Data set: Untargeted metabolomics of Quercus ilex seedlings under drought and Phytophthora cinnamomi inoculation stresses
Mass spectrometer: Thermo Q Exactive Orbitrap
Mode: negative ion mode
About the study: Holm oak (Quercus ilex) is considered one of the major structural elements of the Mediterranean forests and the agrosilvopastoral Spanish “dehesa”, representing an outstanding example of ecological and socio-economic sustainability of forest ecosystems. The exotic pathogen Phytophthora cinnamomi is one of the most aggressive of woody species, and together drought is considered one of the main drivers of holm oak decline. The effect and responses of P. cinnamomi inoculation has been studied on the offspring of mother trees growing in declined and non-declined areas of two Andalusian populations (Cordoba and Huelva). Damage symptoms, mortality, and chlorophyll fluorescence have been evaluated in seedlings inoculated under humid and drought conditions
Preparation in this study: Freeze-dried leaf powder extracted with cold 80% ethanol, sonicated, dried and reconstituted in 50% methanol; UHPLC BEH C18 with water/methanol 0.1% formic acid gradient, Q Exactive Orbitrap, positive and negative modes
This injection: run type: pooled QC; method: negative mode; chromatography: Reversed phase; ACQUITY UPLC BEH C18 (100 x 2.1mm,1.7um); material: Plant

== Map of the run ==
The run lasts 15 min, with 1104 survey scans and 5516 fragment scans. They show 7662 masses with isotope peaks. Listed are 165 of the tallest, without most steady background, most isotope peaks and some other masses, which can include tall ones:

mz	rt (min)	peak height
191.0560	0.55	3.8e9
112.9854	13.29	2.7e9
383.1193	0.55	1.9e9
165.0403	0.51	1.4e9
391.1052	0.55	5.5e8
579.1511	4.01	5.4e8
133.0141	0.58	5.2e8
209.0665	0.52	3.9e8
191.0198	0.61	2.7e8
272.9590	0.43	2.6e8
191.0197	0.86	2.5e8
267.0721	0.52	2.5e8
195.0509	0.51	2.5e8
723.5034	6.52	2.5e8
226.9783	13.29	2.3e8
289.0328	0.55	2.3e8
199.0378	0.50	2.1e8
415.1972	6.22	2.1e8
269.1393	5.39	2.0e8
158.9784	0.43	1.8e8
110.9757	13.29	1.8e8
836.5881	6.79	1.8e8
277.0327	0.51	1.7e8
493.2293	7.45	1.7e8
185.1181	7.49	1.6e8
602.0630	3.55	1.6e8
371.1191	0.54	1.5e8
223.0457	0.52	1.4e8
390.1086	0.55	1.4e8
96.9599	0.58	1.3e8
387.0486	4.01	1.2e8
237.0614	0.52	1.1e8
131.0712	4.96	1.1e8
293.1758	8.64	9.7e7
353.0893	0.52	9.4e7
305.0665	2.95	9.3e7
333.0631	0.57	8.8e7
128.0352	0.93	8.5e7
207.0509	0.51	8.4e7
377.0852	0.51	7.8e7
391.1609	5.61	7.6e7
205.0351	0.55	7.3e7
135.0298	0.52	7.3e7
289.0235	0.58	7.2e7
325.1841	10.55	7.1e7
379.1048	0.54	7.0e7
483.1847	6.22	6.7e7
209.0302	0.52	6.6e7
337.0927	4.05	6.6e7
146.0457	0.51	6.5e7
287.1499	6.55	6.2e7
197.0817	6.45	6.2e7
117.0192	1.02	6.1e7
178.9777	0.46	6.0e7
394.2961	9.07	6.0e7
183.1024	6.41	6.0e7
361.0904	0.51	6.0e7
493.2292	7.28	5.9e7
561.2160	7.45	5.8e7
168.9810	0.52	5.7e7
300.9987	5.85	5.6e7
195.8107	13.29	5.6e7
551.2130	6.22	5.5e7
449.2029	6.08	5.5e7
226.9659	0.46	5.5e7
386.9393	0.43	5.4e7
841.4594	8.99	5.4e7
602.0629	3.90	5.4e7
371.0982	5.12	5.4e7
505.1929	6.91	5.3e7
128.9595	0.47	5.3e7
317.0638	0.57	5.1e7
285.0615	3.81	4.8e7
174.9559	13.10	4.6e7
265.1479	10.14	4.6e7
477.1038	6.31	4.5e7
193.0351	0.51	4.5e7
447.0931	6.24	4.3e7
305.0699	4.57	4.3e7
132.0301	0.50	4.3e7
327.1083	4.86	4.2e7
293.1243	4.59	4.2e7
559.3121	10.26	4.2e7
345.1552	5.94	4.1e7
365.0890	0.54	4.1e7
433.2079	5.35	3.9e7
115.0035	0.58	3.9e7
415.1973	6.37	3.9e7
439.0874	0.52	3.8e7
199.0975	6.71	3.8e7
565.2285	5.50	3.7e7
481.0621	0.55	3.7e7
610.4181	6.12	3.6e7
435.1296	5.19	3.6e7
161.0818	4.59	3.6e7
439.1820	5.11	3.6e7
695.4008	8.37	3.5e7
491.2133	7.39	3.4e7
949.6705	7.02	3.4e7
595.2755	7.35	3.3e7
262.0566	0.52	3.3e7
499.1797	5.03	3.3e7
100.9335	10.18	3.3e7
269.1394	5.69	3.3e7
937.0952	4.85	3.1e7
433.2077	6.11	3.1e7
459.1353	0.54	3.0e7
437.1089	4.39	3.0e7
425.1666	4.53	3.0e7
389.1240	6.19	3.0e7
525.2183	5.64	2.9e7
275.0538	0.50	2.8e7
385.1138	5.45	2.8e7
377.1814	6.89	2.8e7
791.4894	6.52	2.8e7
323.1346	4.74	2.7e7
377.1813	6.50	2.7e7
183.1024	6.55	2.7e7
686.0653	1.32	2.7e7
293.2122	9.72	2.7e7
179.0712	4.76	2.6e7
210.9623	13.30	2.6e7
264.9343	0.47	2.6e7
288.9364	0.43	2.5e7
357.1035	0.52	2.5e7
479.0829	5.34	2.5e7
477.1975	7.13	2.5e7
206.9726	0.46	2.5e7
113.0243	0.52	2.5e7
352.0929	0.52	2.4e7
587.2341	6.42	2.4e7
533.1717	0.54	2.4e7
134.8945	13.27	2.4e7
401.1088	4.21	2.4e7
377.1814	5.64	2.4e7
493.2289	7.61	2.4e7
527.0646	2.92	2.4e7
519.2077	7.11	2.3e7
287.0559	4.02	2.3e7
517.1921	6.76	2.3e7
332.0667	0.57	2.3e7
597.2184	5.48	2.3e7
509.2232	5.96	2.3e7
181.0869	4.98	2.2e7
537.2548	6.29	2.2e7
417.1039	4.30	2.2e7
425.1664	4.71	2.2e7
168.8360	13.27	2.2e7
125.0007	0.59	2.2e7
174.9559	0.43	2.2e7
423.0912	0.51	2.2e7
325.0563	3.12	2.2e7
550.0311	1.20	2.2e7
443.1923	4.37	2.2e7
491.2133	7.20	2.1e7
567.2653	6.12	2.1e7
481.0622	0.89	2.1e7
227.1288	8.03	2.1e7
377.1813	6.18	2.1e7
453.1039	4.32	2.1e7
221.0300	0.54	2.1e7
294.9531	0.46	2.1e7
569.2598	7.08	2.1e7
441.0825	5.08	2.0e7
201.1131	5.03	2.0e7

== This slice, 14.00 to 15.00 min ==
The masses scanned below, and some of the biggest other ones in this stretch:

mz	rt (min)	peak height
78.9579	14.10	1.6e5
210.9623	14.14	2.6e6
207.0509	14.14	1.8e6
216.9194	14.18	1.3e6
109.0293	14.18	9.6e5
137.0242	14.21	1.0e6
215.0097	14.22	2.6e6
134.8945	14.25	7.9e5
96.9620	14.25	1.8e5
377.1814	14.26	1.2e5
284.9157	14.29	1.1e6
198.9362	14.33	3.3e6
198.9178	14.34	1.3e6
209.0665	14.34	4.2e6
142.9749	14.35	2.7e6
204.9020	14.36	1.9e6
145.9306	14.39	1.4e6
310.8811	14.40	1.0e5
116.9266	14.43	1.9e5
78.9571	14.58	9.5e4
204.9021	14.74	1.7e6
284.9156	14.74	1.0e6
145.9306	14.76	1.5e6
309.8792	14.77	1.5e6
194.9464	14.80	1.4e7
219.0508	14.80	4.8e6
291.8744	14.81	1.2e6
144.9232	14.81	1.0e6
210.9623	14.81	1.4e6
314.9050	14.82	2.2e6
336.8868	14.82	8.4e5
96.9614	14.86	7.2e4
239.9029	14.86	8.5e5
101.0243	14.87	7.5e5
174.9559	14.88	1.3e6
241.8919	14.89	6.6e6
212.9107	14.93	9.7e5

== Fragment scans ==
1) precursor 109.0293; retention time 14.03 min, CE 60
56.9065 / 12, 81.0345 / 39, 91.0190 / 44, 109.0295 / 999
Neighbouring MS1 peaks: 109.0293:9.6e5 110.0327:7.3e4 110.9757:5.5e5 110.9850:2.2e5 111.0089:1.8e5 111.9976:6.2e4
Likely formula C6H6O2 ([M-H]-, ion C6H5O2-). (p = 0.98).
Assigned peaks:
81.0345 C5H5O- (loss of CO)
109.0295 C6H5O2- (precursor)
Structure candidates for C6H6O2 [M-H]-, most likely first:
Hydroquinone, Oc1ccc(O)cc1 34%
hydroxycyclohexa-2,5-dienone, O=C1C=CCC=C1O 10%
Catechol, Oc1ccccc1O 6%
none of these 50%

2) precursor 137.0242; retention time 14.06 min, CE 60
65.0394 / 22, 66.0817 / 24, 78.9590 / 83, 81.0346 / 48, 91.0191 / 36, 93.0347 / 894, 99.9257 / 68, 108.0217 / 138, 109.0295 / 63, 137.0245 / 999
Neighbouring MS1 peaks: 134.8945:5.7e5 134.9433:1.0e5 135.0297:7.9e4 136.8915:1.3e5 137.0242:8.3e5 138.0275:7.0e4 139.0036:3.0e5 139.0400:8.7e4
The ion is C7H5O3-. (p = 1.00). Class: Benzene and substituted derivatives.
Assigned peaks:
81.0346 C5H5O- (loss of C2O2)
93.0347 C6H5O- (loss of CO2)
108.0217 C6H4O2-•
109.0295 C6H5O2- (loss of CO)
137.0245 C7H5O3- (precursor)

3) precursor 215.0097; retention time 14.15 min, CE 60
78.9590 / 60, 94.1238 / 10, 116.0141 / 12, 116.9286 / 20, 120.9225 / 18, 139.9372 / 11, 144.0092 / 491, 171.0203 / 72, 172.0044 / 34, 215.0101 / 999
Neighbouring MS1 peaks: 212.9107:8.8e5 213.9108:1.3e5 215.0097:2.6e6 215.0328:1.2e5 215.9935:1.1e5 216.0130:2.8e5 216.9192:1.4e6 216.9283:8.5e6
Likely formula C10H4N2O4 ([M-H]-, ion C10H3N2O4-). (p = 0.99).
Structure candidates for C10H4N2O4 [M-H]-, most likely first:
pyrrolo[3,4-f]isoindole-1,3,5,7-tetrone, O=c1[nH]c(=O)c2cc3c(=O)[nH]c(=O)c3cc12 49%
pyrrolo[3,4-e]isoindole-1,3,6,8-tetrone, O=c1[nH]c(=O)c2c1ccc1c(=O)[nH]c(=O)c12 11%
3,5-diiminofuro[3,4-f][2]benzofuran-1,7-dione, N=c1oc(=O)c2cc3c(=O)oc(=N)c3cc12 4%
none of these 36%

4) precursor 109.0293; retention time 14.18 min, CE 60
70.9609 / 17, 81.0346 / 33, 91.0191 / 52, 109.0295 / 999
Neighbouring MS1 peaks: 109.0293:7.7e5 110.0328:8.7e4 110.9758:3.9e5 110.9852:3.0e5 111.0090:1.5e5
Likely formula C6H6O2 ([M-H]-, ion C6H5O2-). (p = 0.98).
Assigned peaks:
81.0346 C5H5O- (loss of CO)
109.0295 C6H5O2- (precursor)
Structure candidates for C6H6O2 [M-H]-, most likely first:
Hydroquinone, Oc1ccc(O)cc1 27%
7-oxabicyclo[4.1.0]hept-4-en-2-one, O=C1CC=CC2OC12 3%
none of these 70%

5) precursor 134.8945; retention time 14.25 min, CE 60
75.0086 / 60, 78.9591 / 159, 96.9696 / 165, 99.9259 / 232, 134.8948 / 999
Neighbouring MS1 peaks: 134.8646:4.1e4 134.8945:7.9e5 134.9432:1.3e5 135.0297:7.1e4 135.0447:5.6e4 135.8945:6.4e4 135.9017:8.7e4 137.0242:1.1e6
Reads as inorganic or metal-containing ion. (p = 0.80)

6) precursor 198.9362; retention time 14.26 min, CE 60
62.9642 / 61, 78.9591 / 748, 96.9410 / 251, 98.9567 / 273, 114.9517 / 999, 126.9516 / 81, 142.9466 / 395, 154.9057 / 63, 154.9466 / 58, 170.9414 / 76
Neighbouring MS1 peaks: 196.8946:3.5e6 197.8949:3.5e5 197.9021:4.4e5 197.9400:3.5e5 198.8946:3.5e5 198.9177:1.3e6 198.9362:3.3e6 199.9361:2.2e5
Reads as inorganic or metal-containing ion. (p = 0.80)

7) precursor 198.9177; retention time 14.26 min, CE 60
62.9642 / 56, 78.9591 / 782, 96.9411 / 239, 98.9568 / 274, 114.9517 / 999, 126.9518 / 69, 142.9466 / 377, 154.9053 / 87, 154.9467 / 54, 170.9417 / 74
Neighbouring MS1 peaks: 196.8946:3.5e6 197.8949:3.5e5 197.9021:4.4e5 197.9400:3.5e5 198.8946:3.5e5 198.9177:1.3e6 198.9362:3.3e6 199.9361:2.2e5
Reads as inorganic or metal-containing ion. (p = 0.80) The spectrum may be mixed.

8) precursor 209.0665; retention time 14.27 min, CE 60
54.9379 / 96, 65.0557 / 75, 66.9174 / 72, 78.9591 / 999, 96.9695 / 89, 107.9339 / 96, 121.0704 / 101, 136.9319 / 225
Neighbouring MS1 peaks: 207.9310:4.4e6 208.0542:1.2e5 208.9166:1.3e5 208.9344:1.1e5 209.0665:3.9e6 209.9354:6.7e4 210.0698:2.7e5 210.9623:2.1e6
The ion is C7H13O7-. This scan alone may not settle the call. Some main peaks are unassigned, so the spectrum may be mixed.

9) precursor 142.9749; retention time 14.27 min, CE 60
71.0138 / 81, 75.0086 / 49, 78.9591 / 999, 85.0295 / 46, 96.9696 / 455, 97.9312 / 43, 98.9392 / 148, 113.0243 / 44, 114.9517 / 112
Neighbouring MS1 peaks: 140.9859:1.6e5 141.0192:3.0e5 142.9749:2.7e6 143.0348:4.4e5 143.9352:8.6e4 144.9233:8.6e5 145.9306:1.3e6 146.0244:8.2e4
Tentative composition CH4O6P-. (p = 0.87).
Assigned peaks:
78.9591 O3P- (loss of CH2O2 + H2O)
96.9696 H2O4P- (loss of CH2O2)

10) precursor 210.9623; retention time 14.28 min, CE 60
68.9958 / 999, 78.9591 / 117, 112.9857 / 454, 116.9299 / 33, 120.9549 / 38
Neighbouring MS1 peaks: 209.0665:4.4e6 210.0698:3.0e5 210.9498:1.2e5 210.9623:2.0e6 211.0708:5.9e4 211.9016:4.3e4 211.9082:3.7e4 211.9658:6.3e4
Tentative composition C2H5NaO8P-. This ion alone may not settle the call. (p = 0.84).
Assigned peaks:
68.9958 CH2NaO2-
78.9591 O3P-
112.9857 C2H2NaO4- (loss of H3PO4)

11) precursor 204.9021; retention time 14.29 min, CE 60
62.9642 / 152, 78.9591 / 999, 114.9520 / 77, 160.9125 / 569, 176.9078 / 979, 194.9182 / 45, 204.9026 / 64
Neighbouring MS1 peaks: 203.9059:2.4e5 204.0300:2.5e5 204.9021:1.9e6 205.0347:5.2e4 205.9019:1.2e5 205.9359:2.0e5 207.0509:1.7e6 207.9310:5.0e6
Reads as inorganic or metal-containing ion. (p = 0.80)

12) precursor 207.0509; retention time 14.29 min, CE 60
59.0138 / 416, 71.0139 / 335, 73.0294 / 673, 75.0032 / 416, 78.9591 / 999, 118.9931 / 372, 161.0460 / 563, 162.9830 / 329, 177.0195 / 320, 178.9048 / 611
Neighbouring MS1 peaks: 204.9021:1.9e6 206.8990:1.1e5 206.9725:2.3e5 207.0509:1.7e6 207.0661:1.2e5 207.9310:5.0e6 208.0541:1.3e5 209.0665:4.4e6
The ion is C7H11O7-. Some main peaks are unassigned, so the spectrum may be mixed.

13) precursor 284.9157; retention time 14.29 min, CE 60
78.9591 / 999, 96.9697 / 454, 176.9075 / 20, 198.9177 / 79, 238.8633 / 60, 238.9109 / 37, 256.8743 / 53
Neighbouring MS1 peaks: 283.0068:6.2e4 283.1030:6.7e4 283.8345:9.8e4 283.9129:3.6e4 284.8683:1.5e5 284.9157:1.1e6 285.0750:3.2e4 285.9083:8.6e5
Reads as inorganic or metal-containing ion. (p = 0.80)

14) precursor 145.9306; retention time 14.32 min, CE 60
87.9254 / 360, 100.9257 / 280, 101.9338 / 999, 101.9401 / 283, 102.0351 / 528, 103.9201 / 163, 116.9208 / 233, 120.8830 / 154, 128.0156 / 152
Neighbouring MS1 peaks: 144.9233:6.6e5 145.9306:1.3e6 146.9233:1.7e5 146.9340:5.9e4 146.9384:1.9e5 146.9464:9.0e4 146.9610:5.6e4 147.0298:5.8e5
Reads as inorganic or metal-containing ion. (p = 0.80)

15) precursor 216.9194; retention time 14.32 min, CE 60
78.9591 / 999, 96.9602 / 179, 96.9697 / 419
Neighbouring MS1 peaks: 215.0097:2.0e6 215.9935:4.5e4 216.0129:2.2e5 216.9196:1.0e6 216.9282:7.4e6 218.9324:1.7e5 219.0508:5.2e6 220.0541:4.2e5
Reads as inorganic or metal-containing ion. (p = 0.80) The spectrum may be mixed.

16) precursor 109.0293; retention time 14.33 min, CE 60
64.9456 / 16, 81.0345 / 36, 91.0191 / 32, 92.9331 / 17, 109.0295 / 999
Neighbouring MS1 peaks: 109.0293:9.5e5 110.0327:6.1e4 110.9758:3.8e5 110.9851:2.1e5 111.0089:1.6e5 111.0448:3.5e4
Likely Catechol, Oc1ccccc1O (C6H6O2, [M-H]-). (p = 0.79). Class: Phenols.
Assigned peaks:
81.0345 C5H5O- (loss of CO)
109.0295 C6H5O2- (precursor)
Structure candidates for C6H6O2 [M-H]-, most likely first:
Catechol, Oc1ccccc1O 79%
2-Cyclohexene-1,4-dione, O=C1C=CC(=O)CC1 8%
none of these 13%

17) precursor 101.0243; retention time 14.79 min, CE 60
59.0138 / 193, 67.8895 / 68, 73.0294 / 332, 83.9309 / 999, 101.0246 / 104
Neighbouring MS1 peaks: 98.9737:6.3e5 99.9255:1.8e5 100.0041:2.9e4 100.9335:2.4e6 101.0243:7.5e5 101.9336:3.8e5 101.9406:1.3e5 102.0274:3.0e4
The ion is C4H5O3-. The spectrum may be mixed.

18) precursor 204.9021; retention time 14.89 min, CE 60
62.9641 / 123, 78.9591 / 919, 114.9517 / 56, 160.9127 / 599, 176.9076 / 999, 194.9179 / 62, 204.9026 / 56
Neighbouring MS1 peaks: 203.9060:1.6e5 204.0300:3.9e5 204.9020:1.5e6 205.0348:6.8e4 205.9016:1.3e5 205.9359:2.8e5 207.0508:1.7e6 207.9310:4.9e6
Reads as inorganic or metal-containing ion. (p = 0.80)

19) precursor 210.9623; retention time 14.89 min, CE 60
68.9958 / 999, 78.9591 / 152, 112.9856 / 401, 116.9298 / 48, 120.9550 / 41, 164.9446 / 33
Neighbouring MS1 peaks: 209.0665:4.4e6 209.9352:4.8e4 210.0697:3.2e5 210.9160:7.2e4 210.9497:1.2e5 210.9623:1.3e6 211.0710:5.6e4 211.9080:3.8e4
Tentative composition C2H5NaO8P-. This ion alone may not settle the call. (p = 0.84).
Assigned peaks:
68.9958 CH2NaO2-
78.9591 O3P-
112.9856 C2H2NaO4- (loss of H3PO4)

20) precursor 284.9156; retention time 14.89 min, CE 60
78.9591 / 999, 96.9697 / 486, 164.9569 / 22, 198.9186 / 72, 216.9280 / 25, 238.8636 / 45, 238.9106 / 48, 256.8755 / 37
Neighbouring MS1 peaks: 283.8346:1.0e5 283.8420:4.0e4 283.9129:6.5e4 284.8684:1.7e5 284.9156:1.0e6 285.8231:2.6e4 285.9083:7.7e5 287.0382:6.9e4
Reads as inorganic or metal-containing ion. (p = 0.80)

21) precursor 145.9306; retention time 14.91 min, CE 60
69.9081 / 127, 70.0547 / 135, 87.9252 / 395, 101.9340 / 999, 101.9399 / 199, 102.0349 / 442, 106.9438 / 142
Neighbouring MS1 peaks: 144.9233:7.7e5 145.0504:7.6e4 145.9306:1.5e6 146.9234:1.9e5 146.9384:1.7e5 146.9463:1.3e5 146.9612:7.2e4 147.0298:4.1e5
Reads as inorganic or metal-containing ion. (p = 0.80)

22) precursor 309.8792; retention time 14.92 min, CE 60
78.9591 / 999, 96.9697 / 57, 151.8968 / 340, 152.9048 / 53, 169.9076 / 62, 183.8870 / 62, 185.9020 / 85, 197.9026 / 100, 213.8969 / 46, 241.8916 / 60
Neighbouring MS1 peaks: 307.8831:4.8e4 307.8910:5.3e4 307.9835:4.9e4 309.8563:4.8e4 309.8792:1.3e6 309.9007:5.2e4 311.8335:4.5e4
Reads as inorganic or metal-containing ion. (p = 0.80)

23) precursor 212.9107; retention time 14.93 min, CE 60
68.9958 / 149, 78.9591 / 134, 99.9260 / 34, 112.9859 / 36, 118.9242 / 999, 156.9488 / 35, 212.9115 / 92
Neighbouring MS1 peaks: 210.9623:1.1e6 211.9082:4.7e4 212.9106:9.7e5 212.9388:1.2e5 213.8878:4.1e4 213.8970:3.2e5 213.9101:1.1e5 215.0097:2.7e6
Reads as inorganic or metal-containing ion. (p = 0.80)

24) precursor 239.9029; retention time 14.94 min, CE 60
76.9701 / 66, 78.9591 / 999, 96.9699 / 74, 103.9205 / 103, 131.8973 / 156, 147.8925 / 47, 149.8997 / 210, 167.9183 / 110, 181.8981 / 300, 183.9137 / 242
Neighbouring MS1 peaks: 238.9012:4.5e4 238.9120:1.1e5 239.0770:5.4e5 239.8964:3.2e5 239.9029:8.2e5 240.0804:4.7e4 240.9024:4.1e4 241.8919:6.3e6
Reads as inorganic or metal-containing ion. (p = 0.80)

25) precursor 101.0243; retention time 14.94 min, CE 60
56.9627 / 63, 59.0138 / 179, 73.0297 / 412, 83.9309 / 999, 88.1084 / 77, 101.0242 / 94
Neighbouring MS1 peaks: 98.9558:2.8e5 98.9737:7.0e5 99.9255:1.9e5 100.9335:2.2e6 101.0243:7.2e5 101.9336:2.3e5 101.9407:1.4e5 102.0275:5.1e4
The ion is C4H5O3-. The spectrum may be mixed.

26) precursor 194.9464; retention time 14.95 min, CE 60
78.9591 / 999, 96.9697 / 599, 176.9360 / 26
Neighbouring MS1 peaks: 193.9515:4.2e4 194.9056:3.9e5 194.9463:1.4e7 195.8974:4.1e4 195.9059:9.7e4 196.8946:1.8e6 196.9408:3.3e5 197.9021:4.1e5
Reads as inorganic or metal-containing ion. (p = 0.80)

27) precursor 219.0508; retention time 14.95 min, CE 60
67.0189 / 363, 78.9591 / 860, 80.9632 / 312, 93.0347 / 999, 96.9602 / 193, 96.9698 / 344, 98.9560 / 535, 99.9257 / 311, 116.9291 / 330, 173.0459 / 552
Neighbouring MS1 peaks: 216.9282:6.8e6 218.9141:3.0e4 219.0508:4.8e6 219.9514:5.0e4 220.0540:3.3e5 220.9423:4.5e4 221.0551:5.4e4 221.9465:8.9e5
The ion is C8H11O7-. Some main peaks are unassigned, so the spectrum may be mixed.

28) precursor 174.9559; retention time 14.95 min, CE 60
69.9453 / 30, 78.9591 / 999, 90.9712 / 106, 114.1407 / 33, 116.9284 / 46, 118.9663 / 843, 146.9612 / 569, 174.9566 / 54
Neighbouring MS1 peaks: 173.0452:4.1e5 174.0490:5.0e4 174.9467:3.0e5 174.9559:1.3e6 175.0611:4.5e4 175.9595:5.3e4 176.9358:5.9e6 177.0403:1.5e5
Reads as inorganic or metal-containing ion. (p = 0.80)

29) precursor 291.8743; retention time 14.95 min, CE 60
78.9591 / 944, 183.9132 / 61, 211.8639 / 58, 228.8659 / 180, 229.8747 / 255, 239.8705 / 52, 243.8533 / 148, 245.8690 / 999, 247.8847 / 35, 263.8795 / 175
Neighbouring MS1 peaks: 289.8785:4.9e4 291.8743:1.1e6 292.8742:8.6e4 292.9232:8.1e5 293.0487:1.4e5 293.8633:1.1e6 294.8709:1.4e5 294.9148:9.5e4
Reads as inorganic or metal-containing ion. (p = 0.80)

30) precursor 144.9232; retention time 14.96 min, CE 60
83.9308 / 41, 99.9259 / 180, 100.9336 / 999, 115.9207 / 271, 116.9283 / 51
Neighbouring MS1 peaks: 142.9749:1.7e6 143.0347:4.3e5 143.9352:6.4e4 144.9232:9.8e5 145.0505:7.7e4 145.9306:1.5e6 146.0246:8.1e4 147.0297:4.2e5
Reads as inorganic or metal-containing ion. (p = 0.80)

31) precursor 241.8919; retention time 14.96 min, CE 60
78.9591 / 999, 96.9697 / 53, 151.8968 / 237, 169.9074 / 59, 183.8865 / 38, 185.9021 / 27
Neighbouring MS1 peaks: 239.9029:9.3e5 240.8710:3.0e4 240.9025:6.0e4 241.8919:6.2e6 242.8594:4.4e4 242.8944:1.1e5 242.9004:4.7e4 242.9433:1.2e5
Reads as inorganic or metal-containing ion. (p = 0.80)

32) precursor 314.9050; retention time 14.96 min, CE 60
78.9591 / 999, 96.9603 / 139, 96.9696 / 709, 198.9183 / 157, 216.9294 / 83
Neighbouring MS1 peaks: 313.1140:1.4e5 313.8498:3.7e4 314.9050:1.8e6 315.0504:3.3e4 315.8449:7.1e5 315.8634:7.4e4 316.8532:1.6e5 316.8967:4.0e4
Reads as inorganic or metal-containing ion. (p = 0.80)

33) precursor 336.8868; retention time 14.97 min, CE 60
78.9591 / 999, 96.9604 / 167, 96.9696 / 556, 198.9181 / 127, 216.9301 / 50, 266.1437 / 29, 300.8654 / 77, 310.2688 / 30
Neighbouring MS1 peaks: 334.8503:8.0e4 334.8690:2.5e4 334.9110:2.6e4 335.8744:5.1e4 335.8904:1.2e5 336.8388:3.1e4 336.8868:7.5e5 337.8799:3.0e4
Reads as inorganic or metal-containing ion. (p = 0.80)

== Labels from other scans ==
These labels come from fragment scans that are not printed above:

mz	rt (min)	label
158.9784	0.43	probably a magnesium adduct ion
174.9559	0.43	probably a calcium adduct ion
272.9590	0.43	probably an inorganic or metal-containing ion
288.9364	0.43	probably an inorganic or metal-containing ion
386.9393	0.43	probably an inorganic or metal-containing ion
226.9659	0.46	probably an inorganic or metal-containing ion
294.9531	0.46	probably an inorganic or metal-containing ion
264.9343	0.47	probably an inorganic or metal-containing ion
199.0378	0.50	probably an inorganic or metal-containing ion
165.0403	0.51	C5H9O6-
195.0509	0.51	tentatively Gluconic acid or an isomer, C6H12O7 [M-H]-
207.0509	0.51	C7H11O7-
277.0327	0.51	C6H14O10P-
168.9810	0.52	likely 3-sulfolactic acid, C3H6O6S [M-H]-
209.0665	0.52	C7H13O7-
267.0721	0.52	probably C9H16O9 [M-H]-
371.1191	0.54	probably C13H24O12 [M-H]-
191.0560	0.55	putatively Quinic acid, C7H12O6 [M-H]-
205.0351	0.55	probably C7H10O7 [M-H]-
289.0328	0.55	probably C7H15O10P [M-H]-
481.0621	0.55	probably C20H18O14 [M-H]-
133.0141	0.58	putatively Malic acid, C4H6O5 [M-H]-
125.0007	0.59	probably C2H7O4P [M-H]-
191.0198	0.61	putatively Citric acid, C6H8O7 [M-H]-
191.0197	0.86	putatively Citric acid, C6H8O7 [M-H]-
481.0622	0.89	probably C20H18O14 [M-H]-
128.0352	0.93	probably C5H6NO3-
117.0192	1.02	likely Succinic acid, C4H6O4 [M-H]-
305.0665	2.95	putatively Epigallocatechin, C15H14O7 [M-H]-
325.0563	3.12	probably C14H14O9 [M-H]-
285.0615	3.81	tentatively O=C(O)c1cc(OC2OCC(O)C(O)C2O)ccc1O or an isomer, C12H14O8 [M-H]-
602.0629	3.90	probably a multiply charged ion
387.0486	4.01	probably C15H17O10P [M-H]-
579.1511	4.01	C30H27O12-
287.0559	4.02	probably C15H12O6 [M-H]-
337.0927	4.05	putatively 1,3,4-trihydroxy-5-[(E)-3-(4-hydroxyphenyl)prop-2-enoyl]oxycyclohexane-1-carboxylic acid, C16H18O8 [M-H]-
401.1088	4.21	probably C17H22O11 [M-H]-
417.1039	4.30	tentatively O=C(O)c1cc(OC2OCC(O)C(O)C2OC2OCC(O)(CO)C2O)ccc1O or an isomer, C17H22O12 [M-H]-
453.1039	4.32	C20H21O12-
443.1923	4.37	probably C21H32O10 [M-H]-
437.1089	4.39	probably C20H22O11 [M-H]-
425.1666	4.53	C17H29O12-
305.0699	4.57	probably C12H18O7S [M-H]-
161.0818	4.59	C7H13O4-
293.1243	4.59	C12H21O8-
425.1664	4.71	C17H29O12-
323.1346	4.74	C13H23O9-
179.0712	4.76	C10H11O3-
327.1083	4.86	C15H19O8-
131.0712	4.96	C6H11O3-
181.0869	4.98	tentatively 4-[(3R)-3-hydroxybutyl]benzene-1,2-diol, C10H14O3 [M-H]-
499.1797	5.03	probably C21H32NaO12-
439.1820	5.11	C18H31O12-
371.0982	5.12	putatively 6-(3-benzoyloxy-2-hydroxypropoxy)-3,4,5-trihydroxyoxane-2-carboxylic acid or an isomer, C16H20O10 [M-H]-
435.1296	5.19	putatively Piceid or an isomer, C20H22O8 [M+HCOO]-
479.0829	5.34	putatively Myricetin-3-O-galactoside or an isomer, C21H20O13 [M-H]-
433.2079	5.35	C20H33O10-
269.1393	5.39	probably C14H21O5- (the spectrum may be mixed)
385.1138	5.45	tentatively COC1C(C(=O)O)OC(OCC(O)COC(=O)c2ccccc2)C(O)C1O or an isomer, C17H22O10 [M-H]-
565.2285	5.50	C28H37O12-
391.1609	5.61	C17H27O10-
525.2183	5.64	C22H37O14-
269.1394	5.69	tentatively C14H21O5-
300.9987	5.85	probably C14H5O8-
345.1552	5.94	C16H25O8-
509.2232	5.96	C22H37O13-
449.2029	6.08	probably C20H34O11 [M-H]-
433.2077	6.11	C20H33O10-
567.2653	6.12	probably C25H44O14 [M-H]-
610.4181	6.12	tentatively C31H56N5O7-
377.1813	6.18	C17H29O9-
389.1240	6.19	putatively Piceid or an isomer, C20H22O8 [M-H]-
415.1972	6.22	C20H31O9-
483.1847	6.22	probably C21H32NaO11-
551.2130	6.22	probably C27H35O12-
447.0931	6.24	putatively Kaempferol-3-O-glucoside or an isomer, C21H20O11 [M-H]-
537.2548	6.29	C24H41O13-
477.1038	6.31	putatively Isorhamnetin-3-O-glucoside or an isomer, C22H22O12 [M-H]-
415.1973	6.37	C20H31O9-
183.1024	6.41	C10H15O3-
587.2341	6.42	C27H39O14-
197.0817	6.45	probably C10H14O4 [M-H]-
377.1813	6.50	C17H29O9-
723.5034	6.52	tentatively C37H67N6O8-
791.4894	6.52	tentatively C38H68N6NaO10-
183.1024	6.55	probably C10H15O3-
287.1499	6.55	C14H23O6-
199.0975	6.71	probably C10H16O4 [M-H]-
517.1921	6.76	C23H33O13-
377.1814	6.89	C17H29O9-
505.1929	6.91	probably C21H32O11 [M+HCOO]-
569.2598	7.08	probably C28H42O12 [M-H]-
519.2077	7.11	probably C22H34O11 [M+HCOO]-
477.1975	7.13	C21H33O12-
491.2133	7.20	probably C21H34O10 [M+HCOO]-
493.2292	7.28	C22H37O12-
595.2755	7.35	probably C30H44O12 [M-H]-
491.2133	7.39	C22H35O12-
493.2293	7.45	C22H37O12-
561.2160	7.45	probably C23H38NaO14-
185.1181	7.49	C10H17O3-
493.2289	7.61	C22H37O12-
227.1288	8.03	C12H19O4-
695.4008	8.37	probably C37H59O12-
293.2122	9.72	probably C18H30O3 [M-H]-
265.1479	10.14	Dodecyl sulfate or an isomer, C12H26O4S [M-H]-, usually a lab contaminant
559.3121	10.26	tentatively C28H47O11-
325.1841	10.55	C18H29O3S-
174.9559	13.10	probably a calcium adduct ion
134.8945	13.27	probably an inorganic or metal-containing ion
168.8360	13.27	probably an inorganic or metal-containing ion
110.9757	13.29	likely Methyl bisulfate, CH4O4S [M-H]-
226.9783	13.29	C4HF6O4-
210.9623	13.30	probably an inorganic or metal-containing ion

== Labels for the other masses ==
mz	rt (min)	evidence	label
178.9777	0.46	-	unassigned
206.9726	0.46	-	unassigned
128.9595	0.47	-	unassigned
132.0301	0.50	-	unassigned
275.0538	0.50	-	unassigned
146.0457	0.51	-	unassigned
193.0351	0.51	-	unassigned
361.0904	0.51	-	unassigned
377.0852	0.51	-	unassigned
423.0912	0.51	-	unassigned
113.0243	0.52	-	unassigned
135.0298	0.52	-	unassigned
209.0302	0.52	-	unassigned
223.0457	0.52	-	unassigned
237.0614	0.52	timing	probably [M+HCOO]- of the molecule that gives 191.0560 (putatively Quinic acid)
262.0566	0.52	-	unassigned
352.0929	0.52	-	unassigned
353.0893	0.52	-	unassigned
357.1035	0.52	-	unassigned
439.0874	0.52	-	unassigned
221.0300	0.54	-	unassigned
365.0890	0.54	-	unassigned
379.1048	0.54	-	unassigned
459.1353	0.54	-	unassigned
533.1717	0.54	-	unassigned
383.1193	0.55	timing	probably [2M-H]- of the molecule that gives 191.0560 (putatively Quinic acid)
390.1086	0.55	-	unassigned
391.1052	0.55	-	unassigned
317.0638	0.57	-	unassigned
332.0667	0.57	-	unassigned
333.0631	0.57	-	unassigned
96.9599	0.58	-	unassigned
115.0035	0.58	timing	probably [M-H-H2O]- of the molecule that gives 133.0141 (putatively Malic acid)
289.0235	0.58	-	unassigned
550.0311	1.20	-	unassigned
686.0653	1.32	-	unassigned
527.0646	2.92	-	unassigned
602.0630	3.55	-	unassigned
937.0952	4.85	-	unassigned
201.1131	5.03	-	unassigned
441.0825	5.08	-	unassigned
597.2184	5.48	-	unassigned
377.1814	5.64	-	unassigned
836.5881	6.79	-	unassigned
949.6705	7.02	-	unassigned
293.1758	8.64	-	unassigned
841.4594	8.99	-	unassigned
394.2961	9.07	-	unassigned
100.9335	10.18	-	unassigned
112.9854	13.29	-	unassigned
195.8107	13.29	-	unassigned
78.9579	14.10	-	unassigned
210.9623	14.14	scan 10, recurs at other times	tentatively C2H5NaO8P- (perhaps background, or a peak's tail)
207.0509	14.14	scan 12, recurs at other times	probably C7H11O7- (the spectrum may be mixed) (perhaps background, or a peak's tail)
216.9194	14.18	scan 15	probably an inorganic or metal-containing ion
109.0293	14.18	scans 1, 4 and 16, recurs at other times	likely Catechol, C6H6O2 [M-H]- (perhaps background, or a peak's tail)
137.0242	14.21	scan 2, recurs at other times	C7H5O3- (perhaps background, or a peak's tail)
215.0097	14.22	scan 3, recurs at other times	probably C10H4N2O4 [M-H]- (perhaps background, or a peak's tail)
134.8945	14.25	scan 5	probably an inorganic or metal-containing ion
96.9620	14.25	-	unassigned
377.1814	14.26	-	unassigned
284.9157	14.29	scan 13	probably an inorganic or metal-containing ion
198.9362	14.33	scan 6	probably an inorganic or metal-containing ion
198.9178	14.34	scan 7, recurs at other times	probably an inorganic or metal-containing ion (perhaps background, or a peak's tail)
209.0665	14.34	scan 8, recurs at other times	probably C7H13O7- (the spectrum may be mixed) (perhaps background, or a peak's tail)
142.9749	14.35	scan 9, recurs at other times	tentatively CH4O6P- (perhaps background, or a peak's tail)
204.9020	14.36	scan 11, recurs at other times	probably an inorganic or metal-containing ion (perhaps background, or a peak's tail)
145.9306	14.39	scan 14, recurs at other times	probably an inorganic or metal-containing ion (perhaps background, or a peak's tail)
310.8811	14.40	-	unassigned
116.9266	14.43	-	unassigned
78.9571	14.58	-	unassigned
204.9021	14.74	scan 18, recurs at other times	probably an inorganic or metal-containing ion (perhaps background, or a peak's tail)
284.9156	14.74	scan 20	probably an inorganic or metal-containing ion
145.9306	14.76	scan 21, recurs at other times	probably an inorganic or metal-containing ion (perhaps background, or a peak's tail)
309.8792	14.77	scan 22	probably an inorganic or metal-containing ion
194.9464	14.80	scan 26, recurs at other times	probably an inorganic or metal-containing ion (perhaps background, or a peak's tail)
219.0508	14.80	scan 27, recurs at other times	probably C8H11O7- (the spectrum may be mixed) (perhaps background, or a peak's tail)
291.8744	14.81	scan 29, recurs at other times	probably an inorganic or metal-containing ion (perhaps background, or a peak's tail)
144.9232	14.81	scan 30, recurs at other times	probably an inorganic or metal-containing ion (perhaps background, or a peak's tail)
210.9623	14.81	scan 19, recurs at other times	tentatively C2H5NaO8P- (perhaps background, or a peak's tail)
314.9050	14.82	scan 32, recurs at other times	probably an inorganic or metal-containing ion (perhaps background, or a peak's tail)
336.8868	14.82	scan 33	probably an inorganic or metal-containing ion
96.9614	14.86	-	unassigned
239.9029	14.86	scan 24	probably an inorganic or metal-containing ion
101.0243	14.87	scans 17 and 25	probably C4H5O3- (the spectrum may be mixed)
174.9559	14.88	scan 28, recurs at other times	probably an inorganic or metal-containing ion (perhaps background, or a peak's tail)
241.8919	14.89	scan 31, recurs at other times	probably an inorganic or metal-containing ion (perhaps background, or a peak's tail)
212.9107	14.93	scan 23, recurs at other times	probably an inorganic or metal-containing ion (perhaps background, or a peak's tail)

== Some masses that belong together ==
- At 0.55 min, 3 masses probably come from one molecule, putatively Quinic acid (C7H12O6): 191.0560 [M-H]-, 237.0614 [M+HCOO]- and 383.1193 [2M-H]-.
- At 0.58 min, 2 masses probably come from one molecule, putatively Malic acid (C4H6O5): 133.0141 [M-H]- and 115.0035 [M-H-H2O]-.